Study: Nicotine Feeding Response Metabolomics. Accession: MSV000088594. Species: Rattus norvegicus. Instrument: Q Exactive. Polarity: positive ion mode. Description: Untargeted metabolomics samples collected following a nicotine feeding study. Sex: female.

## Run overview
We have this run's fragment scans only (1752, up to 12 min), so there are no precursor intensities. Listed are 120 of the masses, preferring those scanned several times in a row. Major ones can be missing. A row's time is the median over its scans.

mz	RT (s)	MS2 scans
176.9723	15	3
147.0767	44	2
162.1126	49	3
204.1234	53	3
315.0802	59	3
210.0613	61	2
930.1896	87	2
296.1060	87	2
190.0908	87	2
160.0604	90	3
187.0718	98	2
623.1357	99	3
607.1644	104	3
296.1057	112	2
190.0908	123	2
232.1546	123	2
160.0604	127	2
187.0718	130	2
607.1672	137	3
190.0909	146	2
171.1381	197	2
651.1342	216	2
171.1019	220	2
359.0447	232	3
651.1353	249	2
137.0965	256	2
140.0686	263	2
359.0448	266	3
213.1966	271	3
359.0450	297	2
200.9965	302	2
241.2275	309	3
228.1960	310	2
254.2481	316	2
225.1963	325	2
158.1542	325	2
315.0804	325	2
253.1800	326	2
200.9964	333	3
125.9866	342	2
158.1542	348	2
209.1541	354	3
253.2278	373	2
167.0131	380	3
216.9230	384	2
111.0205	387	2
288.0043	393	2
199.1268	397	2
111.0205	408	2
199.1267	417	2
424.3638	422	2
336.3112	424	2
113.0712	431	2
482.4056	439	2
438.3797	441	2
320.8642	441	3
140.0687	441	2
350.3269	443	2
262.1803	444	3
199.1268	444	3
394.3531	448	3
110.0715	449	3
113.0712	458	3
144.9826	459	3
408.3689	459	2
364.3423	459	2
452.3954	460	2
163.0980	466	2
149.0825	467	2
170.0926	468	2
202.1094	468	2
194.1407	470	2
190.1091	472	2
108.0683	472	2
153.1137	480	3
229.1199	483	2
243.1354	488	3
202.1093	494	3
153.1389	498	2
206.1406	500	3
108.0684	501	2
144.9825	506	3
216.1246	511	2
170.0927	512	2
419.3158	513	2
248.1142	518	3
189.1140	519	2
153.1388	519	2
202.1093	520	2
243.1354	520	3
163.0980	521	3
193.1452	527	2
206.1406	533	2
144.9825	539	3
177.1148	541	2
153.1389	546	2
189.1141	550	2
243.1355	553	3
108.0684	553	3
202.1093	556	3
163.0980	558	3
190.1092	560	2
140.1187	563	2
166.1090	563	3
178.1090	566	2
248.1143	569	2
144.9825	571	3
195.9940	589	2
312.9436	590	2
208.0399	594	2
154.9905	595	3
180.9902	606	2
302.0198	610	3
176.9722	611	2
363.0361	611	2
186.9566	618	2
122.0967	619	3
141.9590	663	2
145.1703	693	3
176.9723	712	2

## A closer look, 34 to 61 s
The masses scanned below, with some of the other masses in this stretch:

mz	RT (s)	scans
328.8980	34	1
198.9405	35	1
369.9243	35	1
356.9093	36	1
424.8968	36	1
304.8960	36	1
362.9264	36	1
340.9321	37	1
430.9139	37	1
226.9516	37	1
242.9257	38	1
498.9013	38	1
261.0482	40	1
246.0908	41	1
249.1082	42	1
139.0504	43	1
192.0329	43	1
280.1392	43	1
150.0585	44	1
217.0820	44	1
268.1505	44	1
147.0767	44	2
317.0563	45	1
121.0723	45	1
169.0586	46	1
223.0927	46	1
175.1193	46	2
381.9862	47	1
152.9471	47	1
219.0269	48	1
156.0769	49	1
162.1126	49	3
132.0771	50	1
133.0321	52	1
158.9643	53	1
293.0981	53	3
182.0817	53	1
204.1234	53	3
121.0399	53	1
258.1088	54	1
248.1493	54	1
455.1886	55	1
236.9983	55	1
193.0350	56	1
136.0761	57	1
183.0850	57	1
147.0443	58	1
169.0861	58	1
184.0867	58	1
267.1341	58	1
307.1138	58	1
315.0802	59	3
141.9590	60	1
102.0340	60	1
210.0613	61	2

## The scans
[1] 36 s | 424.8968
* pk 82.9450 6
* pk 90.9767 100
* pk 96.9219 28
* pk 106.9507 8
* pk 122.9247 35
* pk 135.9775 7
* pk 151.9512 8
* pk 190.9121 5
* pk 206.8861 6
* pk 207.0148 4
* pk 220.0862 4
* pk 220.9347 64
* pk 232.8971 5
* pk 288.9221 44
Reads as inorganic or metal-containing ion. A better scan would help confirm this. (p = 0.78)

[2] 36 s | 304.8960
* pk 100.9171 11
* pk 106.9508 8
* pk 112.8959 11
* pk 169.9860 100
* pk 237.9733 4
Reads as inorganic or metal-containing ion. (p = 0.80)

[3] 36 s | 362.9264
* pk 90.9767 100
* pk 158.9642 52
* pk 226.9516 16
Reads as salt cluster ion. (p = 0.94)

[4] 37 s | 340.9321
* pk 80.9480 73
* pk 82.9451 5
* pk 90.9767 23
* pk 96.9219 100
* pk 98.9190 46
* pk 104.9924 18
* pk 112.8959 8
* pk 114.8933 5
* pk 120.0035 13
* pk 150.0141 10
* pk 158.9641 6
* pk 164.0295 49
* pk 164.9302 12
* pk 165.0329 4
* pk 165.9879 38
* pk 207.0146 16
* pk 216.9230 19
Reads as inorganic or metal-containing ion. A better scan would help confirm this. (p = 0.78)

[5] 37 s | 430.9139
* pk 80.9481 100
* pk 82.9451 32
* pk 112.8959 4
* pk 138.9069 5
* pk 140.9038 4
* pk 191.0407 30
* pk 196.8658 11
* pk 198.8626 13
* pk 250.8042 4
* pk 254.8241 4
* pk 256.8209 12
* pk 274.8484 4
Reads as salt cluster ion. (p = 0.80)

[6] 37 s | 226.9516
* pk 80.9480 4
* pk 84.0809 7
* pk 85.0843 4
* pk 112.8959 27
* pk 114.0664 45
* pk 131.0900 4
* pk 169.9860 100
Unknown.

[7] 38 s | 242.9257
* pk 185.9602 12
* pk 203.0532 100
Reads as inorganic or metal-containing ion. A better scan would help confirm this. (p = 0.78)

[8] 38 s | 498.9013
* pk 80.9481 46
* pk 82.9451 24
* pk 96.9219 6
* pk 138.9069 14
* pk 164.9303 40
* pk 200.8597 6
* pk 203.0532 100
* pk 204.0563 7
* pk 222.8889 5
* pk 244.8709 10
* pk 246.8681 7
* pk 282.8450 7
Reads as salt cluster ion. (p = 0.80)

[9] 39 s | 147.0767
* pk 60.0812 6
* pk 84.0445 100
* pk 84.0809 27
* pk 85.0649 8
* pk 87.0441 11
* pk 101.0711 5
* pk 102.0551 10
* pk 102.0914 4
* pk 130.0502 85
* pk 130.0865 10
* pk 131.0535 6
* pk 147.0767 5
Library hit: Glutamine; C5H10N2O3; [M+H]+; N=C(O)CCC(N)C(=O)O. Belongs to Carboxylic acids and derivatives.
Peaks: 84.0445: C4H6NO+ (CH5NO2 lost); 101.0711: C4H9N2O+ (CH2O2 lost); 102.0551: C4H8NO2+ (CH3NO lost); 130.0502: C5H8NO3+ (NH3 lost); 147.0767: precursor

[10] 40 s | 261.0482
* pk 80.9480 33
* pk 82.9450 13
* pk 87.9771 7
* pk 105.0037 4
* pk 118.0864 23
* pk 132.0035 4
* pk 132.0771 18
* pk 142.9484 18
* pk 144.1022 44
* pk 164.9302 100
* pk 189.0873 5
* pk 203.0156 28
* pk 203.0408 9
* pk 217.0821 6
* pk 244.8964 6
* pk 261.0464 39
Not annotated.

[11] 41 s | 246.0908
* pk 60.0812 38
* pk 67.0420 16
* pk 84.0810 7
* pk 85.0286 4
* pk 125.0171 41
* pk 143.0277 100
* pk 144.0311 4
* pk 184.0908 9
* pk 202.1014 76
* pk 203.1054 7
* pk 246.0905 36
Ion C9H16N3O3S+, likely [M]+ of C9H16N3O3S; structure open. (p = 0.71).
Peaks: 60.0812: C3H10N+; 84.0810: C5H10N+; 85.0286: C4H5O2+; 125.0171: C5H5N2S+; 143.0277: C5H7N2OS+; 184.0908: C8H14N3S+ (CH2O3 lost); 202.1014: C8H16N3OS+ (CO2 lost); 246.0905: precursor

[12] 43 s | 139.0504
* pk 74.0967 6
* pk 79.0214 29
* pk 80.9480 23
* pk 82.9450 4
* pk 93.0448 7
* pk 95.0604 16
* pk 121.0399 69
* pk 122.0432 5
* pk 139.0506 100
[M+H]+ of C6H6N2O2, probably Urocanic acid, O=C(O)C=Cc1cnc[nH]1. (p = 0.84).
Peaks: 93.0448: C5H5N2+ (CH2O2 lost); 95.0604: C5H7N2+ (CO2 lost); 121.0399: C6H5N2O+ (H2O lost); 139.0506: precursor
Candidates for C6H6N2O2 [M+H]+, with the chance of each: Urocanic acid, O=C(O)C=Cc1cnc[nH]1: 0.84; not listed: 0.16

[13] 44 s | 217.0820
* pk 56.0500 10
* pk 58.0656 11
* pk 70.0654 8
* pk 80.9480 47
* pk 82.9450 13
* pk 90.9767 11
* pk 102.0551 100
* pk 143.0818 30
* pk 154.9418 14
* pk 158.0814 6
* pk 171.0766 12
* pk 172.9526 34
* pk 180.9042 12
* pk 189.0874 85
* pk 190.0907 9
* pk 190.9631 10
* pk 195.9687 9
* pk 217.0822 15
Ion C8H13N2O5+, likely [M+H]+ of C8H12N2O5; structure open. (p = 0.80). Likely class: Carboxylic acids and derivatives.
Peaks: 56.0500: C3H6N+; 58.0656: C3H8N+; 70.0654: C4H8N+; 102.0551: C4H8NO2+; 143.0818: C6H11N2O2+ (C2H2O3 lost); 158.0814: C7H12NO3+ (CHNO2 lost); 171.0766: C7H11N2O3+ (CH2O2 lost); 189.0874: C7H13N2O4+ (CO lost); 217.0822: precursor
Candidates, with the chance of each: Ethylenediaminetriacetic acid, O=C(O)CNCCN(CC(=O)O)CC(=O)O as [M+H-H2O]+: 0.06; 2-[4-(carboxymethyl)-3-oxopiperazin-1-yl]acetic acid, O=C(O)CN1CCN(CC(=O)O)C(=O)C1 as [M+H]+: 0.04; not listed: 0.90

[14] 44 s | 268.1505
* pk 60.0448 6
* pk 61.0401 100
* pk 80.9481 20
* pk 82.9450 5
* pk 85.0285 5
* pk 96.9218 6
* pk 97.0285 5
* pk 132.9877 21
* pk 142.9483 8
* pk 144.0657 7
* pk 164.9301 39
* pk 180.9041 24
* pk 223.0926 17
Precursor loses C2H7N to 223.0926. By mass alone: 144.0657 C6H10NO3+, 85.0285 C4H5O2+, 60.0448 C2H6NO+.

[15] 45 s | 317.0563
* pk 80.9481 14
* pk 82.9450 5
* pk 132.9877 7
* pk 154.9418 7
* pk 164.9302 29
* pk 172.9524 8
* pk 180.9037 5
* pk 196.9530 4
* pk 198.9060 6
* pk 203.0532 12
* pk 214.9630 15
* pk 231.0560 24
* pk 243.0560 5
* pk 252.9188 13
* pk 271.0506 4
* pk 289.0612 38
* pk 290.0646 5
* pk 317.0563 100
Precursor loses CO to 289.0612, CH2O2 to 271.0506, C2H2O3 to 243.0560, C3H2O3 to 231.0560.

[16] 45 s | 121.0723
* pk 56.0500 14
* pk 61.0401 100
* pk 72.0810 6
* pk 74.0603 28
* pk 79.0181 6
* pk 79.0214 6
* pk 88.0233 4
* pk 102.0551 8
Tentative composition C2H9N4O2+. A better scan would help confirm this. (p = 0.88)

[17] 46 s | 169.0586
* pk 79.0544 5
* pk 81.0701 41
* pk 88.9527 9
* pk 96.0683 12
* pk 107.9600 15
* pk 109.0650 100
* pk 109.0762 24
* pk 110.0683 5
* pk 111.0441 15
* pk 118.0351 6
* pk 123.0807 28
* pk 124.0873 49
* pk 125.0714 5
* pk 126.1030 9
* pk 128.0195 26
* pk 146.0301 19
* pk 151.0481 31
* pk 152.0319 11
Appears at about the same time as scan 9, and together they fit one molecule, C5H10N2O3, as [M+H]+ there and [M+Na]+ here. That would make the ion C5H10N2NaO3+.

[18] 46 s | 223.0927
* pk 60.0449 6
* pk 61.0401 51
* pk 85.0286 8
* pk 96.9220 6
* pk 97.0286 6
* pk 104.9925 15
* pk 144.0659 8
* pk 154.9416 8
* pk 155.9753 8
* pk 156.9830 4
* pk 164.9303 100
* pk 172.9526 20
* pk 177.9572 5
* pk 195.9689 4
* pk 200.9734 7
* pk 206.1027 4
Ion C7H15N2O6+, likely [M+H]+ of C7H14N2O6; structure open. Much of the strong signal is not assigned to this ion.

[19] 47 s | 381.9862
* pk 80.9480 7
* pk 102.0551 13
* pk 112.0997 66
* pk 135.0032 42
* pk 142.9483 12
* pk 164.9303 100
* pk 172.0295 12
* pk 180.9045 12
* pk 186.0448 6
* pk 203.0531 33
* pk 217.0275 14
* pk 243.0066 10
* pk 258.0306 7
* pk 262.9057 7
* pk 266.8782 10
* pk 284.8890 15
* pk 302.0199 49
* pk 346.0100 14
Precursor loses HCl to 346.0100, HPO3 to 302.0199. By mass alone: 102.0551 C4H8NO2+.

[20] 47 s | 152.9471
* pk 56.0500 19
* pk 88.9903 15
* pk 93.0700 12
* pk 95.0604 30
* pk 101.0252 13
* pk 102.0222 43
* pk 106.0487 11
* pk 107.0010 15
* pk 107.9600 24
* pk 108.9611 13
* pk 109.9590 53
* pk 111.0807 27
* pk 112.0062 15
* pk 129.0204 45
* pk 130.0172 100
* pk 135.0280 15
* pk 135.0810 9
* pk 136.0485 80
No confident match or formula.

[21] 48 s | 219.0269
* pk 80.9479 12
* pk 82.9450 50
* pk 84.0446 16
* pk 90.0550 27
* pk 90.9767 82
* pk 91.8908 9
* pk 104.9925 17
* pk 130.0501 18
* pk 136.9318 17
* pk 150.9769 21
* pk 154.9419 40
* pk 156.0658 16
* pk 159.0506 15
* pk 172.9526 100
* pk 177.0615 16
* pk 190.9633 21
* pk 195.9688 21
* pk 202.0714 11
Reads as inorganic or metal-containing ion. (p = 0.80)

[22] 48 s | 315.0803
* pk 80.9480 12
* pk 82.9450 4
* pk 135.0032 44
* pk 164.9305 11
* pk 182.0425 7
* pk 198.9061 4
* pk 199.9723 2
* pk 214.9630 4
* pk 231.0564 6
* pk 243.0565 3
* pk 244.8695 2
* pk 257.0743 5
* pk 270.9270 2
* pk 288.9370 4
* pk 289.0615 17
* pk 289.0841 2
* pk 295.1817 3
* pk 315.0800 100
[M+Na]+ of C10H16N2O8, probably EDTA, O=C(O)CN(CCN(CC(=O)O)CC(=O)O)CC(=O)O. (p = 0.78). Likely class: Carboxylic acids and derivatives.
Peaks: 135.0032: C2H3N2O5+; 182.0425: C6H9NNaO4+; 257.0743: C8H14N2NaO6+ (C2H2O2 lost); 315.0800: precursor
Candidates for C10H16N2O8 [M+Na]+, with the chance of each: EDTA, O=C(O)CN(CCN(CC(=O)O)CC(=O)O)CC(=O)O: 0.78; O=CC(O)N(CCN(CC(=O)O)CC(=O)O)CC(=O)O: 0.05; CC(=O)ON(CCN(CC(=O)O)CC(=O)O)CC(=O)O: 0.04; O=COCN(CCN(CC(=O)O)CC(=O)O)CC(=O)O: 0.03; not listed: 0.10

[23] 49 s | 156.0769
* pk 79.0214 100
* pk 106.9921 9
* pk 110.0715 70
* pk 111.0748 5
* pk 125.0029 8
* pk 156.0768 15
Composition C6H10N3O2+; not identified further. A better scan would help confirm this. Much of the strong signal is not assigned to this ion.

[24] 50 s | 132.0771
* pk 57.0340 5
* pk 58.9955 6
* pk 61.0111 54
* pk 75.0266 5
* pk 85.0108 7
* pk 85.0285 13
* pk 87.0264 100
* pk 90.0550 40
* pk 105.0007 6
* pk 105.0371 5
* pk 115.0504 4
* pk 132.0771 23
Composition C4H10N3O2+; not identified further. Much of the strong signal is not assigned to this ion.

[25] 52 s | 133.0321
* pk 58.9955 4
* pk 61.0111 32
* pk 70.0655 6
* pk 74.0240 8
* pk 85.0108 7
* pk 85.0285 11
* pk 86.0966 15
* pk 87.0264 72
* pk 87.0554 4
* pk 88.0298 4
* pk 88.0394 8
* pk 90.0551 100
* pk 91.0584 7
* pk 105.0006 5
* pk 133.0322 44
Precursor loses CH2O2 to 87.0264, CH4S to 85.0285. By mass alone: 85.0285 C4H5O2+.

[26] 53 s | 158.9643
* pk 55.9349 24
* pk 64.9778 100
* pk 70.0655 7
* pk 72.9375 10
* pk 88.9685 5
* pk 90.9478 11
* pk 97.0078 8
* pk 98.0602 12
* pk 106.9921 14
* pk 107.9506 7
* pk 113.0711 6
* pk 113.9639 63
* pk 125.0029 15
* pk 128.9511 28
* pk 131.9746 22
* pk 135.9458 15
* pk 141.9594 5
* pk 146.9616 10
Reads as salt cluster ion. (p = 0.80)

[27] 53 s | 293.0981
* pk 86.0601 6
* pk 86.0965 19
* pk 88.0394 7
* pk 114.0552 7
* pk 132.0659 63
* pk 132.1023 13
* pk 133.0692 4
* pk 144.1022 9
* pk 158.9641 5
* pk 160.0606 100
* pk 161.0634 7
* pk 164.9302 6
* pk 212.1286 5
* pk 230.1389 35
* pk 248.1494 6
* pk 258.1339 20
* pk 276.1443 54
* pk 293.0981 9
[M+H]+ of C10H16N2O8, probably EDTA, O=C(O)CN(CCN(CC(=O)O)CC(=O)O)CC(=O)O. (p = 0.85). Likely class: Carboxylic acids and derivatives.
Peaks: 86.0601: C4H8NO+; 86.0965: C5H12N+; 88.0394: C3H6NO2+; 114.0552: C5H8NO2+; 132.0659: C5H10NO3+; 132.1023: C6H14NO2+; 144.1022: C7H14NO2+; 160.0606: C6H10NO4+ (*CCN(CC(=O)O)CC(=O)O); 293.0981: precursor
Candidates for C10H16N2O8 [M+H]+, with the chance of each: EDTA, O=C(O)CN(CCN(CC(=O)O)CC(=O)O)CC(=O)O: 0.85; not listed: 0.15

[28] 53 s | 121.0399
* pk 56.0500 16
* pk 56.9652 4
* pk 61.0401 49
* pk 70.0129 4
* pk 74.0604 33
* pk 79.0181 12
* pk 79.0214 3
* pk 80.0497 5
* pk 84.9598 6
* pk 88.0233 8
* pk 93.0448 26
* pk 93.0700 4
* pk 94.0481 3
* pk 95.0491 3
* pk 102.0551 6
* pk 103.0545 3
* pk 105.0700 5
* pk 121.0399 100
Tentative composition C6H5N2O+.

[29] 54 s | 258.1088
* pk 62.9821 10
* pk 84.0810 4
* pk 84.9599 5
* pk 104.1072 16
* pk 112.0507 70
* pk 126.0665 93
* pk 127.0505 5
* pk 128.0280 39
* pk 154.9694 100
Ion C10H16N3O5+, likely [M+H]+ of C10H15N3O5; structure open.

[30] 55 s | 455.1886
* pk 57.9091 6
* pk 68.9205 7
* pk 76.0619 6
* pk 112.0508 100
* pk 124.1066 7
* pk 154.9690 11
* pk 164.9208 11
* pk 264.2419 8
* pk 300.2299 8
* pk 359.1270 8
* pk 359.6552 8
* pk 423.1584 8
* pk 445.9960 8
Ion C18H27N6O8+, likely [2M+H]+ of C9H13N3O4; structure open. This ion alone may not settle the call. (p = 0.71).
Peaks: 112.0508: C4H6N3O+

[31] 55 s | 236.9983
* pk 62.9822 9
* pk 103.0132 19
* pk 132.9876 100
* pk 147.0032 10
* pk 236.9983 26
Reads as inorganic or metal-containing ion. A better scan would help confirm this. (p = 0.78)

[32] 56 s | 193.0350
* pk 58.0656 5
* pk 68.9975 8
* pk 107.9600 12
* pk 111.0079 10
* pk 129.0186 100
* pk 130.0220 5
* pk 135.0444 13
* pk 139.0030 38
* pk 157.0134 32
[M+H]+, C6H8O7, O=C(O)CC(O)(CC(=O)O)C(=O)O, Citric acid [level 2]. Belongs to Organic acids and derivatives > Carboxylic acids and derivatives.
Peaks: 68.9975: C3HO2+; 111.0079: C5H3O3+; 129.0186: C5H5O4+ (CH2O2 + H2O lost); 157.0134: C6H5O5+ (2 H2O lost)

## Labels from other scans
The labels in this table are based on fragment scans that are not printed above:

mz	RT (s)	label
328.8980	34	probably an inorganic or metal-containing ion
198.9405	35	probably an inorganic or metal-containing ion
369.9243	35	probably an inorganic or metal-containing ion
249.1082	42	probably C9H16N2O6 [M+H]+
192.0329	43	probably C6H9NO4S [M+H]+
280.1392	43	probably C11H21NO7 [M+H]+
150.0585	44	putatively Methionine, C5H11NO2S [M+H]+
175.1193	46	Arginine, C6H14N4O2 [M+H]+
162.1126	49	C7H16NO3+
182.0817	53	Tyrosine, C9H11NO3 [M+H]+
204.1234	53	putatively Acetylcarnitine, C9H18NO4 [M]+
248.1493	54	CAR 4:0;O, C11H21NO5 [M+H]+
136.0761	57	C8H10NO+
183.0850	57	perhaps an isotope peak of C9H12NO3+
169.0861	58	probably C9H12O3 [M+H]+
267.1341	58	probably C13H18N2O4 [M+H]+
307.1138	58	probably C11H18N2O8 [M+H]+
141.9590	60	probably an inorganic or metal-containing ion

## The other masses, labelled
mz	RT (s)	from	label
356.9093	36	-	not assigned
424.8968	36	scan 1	probably an inorganic or metal-containing ion
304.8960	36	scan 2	probably an inorganic or metal-containing ion
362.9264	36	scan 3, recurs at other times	probably a salt cluster ion (perhaps background, or a peak's tail)
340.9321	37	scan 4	probably an inorganic or metal-containing ion
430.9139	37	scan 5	probably a salt cluster ion
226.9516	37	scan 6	not assigned
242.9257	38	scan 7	probably an inorganic or metal-containing ion
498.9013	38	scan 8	probably a salt cluster ion
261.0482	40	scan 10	not assigned
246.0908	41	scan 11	probably C9H16N3O3S [M]+
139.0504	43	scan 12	likely Urocanic acid, C6H6N2O2 [M+H]+
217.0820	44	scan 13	probably C8H12N2O5 [M+H]+
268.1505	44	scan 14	not assigned
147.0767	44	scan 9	putatively Glutamine, C5H10N2O3 [M+H]+
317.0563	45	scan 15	not assigned
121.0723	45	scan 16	tentatively C2H9N4O2+
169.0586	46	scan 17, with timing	probably [M+Na]+ of the molecule that gives 147.0767 (putatively Glutamine)
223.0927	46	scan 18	probably C7H14N2O6 [M+H]+ (the spectrum may be mixed)
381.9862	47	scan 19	not assigned
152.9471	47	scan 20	not assigned
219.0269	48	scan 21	probably an inorganic or metal-containing ion
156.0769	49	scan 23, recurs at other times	probably C6H10N3O2+ (the spectrum may be mixed) (perhaps background, or a peak's tail)
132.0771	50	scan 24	probably C4H10N3O2+ (the spectrum may be mixed)
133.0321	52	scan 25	not assigned
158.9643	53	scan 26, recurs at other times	probably a salt cluster ion (perhaps background, or a peak's tail)
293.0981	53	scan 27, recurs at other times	likely EDTA, C10H16N2O8 [M+H]+, usually a lab contaminant (perhaps background, or a peak's tail)
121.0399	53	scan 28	tentatively C6H5N2O+
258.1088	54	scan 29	probably C10H15N3O5 [M+H]+
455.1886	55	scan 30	probably C9H13N3O4 [2M+H]+
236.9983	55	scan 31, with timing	probably [M+2Na-H]+ of the molecule that gives 193.0350 (putatively Citric acid)
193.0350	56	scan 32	putatively Citric acid, C6H8O7 [M+H]+
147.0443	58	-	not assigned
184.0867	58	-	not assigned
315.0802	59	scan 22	likely EDTA, C10H16N2O8 [M+Na]+, usually a lab contaminant
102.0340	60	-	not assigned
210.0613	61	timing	probably [M+NH4]+ of the molecule that gives 193.0350 (putatively Citric acid)

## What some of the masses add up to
- At 44 s, 2 masses probably come from one molecule, putatively Glutamine (C5H10N2O3): 147.0767 [M+H]+ and 169.0586 [M+Na]+.
- At 56 s, 3 masses probably come from one molecule, putatively Citric acid (C6H8O7): 193.0350 [M+H]+, 210.0613 [M+NH4]+ and 236.9983 [M+2Na-H]+.